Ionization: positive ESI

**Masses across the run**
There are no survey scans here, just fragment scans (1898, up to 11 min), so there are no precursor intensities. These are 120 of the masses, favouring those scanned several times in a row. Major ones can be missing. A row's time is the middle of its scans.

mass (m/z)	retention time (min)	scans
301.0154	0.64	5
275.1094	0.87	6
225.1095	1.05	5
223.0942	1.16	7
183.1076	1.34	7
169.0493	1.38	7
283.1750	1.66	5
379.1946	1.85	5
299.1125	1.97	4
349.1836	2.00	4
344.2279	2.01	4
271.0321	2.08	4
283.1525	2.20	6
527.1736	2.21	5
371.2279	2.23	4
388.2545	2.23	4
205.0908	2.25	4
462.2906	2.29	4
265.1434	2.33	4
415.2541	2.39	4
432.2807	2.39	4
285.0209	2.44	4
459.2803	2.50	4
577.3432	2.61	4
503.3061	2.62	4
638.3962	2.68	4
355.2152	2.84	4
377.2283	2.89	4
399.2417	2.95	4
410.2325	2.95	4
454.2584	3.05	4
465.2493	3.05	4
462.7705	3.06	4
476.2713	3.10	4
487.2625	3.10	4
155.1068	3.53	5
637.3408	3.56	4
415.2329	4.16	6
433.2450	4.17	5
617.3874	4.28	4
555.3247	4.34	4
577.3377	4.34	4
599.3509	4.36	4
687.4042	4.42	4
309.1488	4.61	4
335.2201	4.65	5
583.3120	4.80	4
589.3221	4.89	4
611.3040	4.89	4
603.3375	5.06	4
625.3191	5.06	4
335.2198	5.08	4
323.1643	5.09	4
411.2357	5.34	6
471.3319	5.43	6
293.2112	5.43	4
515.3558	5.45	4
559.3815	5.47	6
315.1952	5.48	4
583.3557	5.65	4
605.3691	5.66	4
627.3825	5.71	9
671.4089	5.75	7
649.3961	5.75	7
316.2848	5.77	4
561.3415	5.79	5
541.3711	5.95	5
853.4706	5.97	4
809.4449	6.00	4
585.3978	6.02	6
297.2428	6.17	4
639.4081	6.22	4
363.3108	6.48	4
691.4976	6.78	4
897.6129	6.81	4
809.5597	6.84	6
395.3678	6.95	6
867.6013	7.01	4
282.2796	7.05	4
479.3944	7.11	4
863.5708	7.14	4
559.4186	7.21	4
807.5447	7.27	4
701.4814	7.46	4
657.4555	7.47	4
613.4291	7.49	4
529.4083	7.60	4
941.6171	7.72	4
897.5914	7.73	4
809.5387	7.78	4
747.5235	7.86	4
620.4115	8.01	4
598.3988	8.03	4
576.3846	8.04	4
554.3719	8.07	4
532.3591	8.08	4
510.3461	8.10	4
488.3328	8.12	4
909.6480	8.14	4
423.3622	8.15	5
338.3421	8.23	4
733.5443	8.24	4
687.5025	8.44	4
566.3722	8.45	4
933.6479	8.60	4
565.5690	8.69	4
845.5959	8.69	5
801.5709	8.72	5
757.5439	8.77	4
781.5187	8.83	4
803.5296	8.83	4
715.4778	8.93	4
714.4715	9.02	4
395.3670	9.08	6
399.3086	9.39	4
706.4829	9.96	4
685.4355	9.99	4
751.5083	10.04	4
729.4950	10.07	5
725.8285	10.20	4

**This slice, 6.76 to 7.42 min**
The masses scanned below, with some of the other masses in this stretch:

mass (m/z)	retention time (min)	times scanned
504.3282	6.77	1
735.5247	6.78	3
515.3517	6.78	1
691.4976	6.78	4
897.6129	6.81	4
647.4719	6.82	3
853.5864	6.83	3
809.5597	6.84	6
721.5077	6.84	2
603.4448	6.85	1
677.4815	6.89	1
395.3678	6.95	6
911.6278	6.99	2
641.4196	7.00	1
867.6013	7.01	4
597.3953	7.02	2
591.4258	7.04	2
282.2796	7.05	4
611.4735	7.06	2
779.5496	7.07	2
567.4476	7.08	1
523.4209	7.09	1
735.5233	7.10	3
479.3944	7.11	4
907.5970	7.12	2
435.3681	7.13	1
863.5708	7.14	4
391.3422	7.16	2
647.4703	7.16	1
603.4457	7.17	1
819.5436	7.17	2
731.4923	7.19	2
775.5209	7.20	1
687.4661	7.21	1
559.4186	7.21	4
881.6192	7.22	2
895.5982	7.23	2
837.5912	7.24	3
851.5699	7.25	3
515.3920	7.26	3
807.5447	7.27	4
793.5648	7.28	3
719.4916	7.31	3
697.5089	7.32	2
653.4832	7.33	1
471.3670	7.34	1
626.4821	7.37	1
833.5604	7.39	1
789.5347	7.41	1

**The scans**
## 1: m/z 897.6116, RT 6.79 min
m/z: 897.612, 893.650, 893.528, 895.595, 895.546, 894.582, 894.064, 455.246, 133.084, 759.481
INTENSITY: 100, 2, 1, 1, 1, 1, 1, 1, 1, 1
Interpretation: Best ion formula, uncertain: C44H90NaO16+. Another ion of the same compound would help confirm this.

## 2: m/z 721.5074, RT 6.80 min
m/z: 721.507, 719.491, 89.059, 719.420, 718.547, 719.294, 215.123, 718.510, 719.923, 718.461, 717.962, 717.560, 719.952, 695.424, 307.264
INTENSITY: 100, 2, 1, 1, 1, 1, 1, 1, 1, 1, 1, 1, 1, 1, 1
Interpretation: Best ion formula, uncertain: C36H74NaO12+. Another ion of the same compound would help confirm this.

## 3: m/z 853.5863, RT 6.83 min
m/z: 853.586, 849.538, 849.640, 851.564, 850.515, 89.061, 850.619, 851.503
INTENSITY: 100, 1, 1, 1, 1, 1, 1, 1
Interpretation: Best ion formula, uncertain: C42H86NaO15+. Another ion of the same compound would help confirm this.

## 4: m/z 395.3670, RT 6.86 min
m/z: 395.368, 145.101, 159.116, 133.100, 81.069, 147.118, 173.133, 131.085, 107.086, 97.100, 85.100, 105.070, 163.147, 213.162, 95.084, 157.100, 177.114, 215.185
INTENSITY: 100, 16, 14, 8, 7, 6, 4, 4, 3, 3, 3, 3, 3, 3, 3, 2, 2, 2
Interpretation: Ion formula C29H47+; adduct and structure open. This scan alone may not settle the call.

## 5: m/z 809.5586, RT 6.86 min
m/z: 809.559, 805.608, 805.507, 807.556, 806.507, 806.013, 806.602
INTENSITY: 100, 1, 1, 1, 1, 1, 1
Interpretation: Best ion formula, uncertain: C43H83KN2O7P+. Another ion of the same compound would help confirm this.

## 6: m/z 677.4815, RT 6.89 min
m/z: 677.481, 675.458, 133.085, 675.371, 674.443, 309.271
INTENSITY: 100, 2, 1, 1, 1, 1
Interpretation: Best ion formula, uncertain: C34H70NaO11+. Another ion of the same compound would help confirm this.

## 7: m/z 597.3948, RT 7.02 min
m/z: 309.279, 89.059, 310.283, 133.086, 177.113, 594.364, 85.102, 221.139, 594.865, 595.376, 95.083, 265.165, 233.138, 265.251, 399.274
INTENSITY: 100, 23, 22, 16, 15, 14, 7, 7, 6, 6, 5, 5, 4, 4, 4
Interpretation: Fragments with one fitting formula: 133.086 C6H13O3+, 89.059 C4H9O2+. Often a marker: 133.086 (polyethylene glycol unit), 89.059 (polyethylene glycol unit); isomers are possible. Formula: undetermined. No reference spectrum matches.

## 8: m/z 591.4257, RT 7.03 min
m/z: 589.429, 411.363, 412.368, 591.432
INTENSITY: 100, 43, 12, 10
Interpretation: Neutral losses: C6H12O6 to 411.363. Ion C35H59O7+, likely [M+H]+ of C35H58O7; structure open. Much of the strong signal is not assigned to this ion.

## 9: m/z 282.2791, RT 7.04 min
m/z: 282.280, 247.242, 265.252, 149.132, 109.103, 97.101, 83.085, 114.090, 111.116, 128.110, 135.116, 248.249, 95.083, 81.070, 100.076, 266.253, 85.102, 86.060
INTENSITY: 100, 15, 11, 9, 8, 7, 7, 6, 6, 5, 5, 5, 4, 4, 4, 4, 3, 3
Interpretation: Neutral losses: NH3 to 265.252, H2O + NH3 to 247.242. Tentative formulas, best first: C18H36NO+ 0.73. The first would be C18H35NO as [M+H]+. If C18H36NO+: peaks explained: 265.252 C18H33O+, 247.242 C18H31+, 149.132 C11H17+, 114.090 C6H12NO+, 97.101 C7H13+, 83.085 C6H11+. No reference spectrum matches.

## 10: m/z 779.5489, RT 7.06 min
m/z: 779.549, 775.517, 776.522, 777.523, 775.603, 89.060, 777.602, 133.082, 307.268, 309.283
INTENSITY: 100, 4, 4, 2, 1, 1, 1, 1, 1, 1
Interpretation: Best ion formula, uncertain: C39H80NaO13+. Another ion of the same compound would help confirm this.

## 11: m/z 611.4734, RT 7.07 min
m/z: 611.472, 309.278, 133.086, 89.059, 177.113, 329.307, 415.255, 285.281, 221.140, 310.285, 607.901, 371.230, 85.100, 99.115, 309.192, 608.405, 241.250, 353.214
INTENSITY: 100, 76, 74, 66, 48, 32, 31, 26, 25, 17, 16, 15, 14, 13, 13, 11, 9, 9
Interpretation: Best ion formula, uncertain: C32H67O10+. This scan alone may not settle the call.

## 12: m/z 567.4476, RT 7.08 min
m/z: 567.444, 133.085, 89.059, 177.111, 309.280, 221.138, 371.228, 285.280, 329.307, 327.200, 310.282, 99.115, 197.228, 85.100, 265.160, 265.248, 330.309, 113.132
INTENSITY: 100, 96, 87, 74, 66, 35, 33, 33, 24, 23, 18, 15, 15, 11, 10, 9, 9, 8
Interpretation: Ion C30H63O9+, likely [M+H]+ of C30H62O9; structure open. This scan alone may not settle the call.
Structure candidates for C30H62O9 [M+H]+, most likely first:
- CCCCCCCCCCCCCCOCCOCCOCCOCCOCCOCCOCCOCCO: 0.32
- not listed: 0.68

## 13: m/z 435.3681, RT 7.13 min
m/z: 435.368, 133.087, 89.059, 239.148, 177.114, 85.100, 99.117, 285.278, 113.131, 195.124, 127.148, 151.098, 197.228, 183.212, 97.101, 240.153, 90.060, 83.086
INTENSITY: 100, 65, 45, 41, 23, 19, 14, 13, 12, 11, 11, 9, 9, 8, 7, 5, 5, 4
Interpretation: Ion C24H51O6+, likely [M+H]+ of C24H50O6; structure open. This scan alone may not settle the call.
Structure candidates for C24H50O6 [M+H]+, most likely first:
- CCCCCCCCCCCCCCOCCOCCOCCOCCOCCO: 0.31
- CCCCCCCCOCCOCCOCCOCCOCCOCCCCCC: 0.14
- not listed: 0.55

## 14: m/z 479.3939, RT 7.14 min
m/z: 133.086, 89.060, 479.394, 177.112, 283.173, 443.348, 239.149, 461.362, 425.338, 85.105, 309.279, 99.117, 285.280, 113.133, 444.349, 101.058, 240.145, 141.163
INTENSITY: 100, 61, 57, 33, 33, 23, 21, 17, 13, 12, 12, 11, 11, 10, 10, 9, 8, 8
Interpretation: Ion C26H55O7+, likely [M+H]+ of C26H54O7; structure open. This scan alone may not settle the call.
Structure candidates for C26H54O7 [M+H]+, most likely first:
- 3,6,9,12,15,18-Hexaoxadotriacontan-1-ol, CCCCCCCCCCCCCCOCCOCCOCCOCCOCCOCCO: 0.28
- CCCCCCCCCCOCCOCCOCCOCCOCCOCCCCCCO: 0.03
- not listed: 0.69

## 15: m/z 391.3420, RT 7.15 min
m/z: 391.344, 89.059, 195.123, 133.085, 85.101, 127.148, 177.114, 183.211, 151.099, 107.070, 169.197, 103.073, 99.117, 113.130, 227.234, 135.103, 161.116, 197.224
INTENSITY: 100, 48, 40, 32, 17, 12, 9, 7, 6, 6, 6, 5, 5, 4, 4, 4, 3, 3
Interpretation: Fragments with one fitting formula: 127.148 C9H19+, 107.070 C4H11O3+, 99.117 C7H15+, 89.059 C4H9O2+, 85.101 C6H13+. Often a marker: 89.059 (polyethylene glycol unit); isomers are possible. Formula: undetermined. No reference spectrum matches.

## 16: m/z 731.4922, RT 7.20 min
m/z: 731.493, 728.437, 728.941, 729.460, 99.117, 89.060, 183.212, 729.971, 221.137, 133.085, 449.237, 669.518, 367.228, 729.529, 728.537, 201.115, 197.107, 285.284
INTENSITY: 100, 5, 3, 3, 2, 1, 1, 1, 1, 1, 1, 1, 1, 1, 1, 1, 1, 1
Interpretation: Fragments with one fitting formula: 99.117 C7H15+, 89.060 C4H9O2+. Often a marker: 89.060 (polyethylene glycol unit); isomers are possible. Formula: undetermined. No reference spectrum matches.

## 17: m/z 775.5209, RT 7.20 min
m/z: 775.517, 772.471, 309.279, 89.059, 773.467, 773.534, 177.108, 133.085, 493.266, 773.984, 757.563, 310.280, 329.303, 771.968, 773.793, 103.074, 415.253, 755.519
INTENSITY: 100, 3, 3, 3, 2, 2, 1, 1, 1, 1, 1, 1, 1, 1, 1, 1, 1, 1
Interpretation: Fragments with one fitting formula: 89.059 C4H9O2+. Often a marker: 89.059 (polyethylene glycol unit); isomers are possible. Formula: undetermined. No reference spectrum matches.

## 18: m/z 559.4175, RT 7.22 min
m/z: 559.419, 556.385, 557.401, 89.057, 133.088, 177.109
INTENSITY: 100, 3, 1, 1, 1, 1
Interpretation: Best ion formula, uncertain: C29H60NaO8+. This scan alone may not settle the call.

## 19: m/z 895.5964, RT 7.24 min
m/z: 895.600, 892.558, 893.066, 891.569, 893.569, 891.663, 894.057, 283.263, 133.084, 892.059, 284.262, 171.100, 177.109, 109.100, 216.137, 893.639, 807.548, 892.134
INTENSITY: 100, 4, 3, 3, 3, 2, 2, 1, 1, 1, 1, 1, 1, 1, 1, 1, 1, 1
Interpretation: Best ion formula, uncertain: C44H88NaO16+. Another ion of the same compound would help confirm this.

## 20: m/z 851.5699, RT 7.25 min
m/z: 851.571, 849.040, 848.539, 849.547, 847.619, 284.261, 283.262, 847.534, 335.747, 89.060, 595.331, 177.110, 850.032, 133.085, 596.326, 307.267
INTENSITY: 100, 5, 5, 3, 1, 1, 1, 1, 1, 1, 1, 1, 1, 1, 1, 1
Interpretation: Best ion formula, uncertain: C42H84NaO15+. Another ion of the same compound would help confirm this.

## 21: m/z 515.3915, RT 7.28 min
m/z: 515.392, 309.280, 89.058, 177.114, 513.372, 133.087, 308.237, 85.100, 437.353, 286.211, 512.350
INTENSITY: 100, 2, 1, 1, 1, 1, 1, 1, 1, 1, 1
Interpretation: Best ion formula, uncertain: C27H56NaO7+. This scan alone may not settle the call.

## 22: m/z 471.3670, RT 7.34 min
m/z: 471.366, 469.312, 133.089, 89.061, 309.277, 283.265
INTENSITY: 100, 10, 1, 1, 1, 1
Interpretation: Best ion formula, uncertain: C27H51O6+. This scan alone may not settle the call.

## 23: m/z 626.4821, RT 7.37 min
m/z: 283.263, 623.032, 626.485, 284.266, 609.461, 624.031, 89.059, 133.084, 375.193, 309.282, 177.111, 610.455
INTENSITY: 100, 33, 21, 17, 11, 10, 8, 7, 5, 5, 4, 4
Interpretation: Fragment formulas: 283.263 C18H35O2+, 89.059 C4H9O2+. [M+NH4]+ of C32H64O10; a weak lead is CCCCCCCCCCCCCCCC(=O)OCCOCCOCCOCCOCCOCCOCCOCCO or something close to it. Likely class: Fatty Acyls.

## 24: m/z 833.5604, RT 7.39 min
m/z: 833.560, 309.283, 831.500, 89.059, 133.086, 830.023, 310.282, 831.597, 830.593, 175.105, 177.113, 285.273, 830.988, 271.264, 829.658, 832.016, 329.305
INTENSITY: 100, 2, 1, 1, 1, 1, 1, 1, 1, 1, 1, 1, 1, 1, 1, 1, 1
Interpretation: Fragments with one fitting formula: 133.086 C6H13O3+, 89.059 C4H9O2+. Often a marker: 133.086 (polyethylene glycol unit), 89.059 (polyethylene glycol unit); isomers are possible. Formula: undetermined. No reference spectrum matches.

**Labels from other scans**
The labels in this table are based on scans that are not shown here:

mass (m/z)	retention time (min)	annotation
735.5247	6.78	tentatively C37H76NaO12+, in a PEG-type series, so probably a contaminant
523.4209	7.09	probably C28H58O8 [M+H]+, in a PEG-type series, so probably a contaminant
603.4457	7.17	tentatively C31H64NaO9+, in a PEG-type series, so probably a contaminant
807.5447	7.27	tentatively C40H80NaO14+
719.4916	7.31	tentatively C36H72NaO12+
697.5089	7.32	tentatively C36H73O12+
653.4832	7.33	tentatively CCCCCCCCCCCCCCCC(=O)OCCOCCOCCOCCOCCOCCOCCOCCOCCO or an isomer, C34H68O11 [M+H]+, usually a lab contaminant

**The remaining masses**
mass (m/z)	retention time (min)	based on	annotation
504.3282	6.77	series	likely a PEG-type polymer or detergent, in a series 44.026 Da apart in neutral mass
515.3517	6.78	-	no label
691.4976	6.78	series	likely a PEG-type polymer or detergent, in a series 44.026 Da apart in neutral mass
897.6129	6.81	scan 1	tentatively C44H90NaO16+
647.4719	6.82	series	likely a PEG-type polymer or detergent, in a series 44.026 Da apart in neutral mass
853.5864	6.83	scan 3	tentatively C42H86NaO15+
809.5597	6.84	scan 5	tentatively C43H83KN2O7P+
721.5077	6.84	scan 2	tentatively C36H74NaO12+, in a PEG-type series, so probably a contaminant
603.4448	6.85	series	likely a PEG-type polymer or detergent, in a series 44.026 Da apart in neutral mass
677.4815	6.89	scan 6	tentatively C34H70NaO11+, in a PEG-type series, so probably a contaminant
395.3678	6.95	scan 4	probably C29H47+
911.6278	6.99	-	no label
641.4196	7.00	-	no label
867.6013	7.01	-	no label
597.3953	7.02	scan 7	no label
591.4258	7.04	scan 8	probably C35H58O7 [M+H]+ (the spectrum may be mixed)
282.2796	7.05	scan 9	no label
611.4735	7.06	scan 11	tentatively C32H67O10+, in a PEG-type series, so probably a contaminant
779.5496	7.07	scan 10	tentatively C39H80NaO13+, in a PEG-type series, so probably a contaminant
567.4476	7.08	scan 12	probably C30H62O9 [M+H]+, in a PEG-type series, so probably a contaminant
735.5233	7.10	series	likely a PEG-type polymer or detergent, in a series 44.026 Da apart in neutral mass
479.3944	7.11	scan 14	probably C26H54O7 [M+H]+, in a PEG-type series, so probably a contaminant
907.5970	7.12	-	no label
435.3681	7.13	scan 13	probably C24H50O6 [M+H]+, in a PEG-type series, so probably a contaminant
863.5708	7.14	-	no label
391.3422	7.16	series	likely a PEG-type polymer or detergent, in a series 44.026 Da apart in neutral mass
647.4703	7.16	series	likely a PEG-type polymer or detergent, in a series 44.026 Da apart in neutral mass
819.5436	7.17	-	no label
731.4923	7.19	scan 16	no label
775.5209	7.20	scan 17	no label
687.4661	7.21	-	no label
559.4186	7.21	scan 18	tentatively C29H60NaO8+, in a PEG-type series, so probably a contaminant
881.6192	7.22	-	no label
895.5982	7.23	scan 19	tentatively C44H88NaO16+
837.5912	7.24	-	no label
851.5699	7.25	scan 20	tentatively C42H84NaO15+
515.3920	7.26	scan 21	tentatively C27H56NaO7+, in a PEG-type series, so probably a contaminant
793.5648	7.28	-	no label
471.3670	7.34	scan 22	tentatively C27H51O6+, in a PEG-type series, so probably a contaminant
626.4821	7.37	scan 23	tentatively CCCCCCCCCCCCCCCC(=O)OCCOCCOCCOCCOCCOCCOCCOCCO or an isomer, C32H64O10 [M+NH4]+, usually a lab contaminant
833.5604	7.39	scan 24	no label
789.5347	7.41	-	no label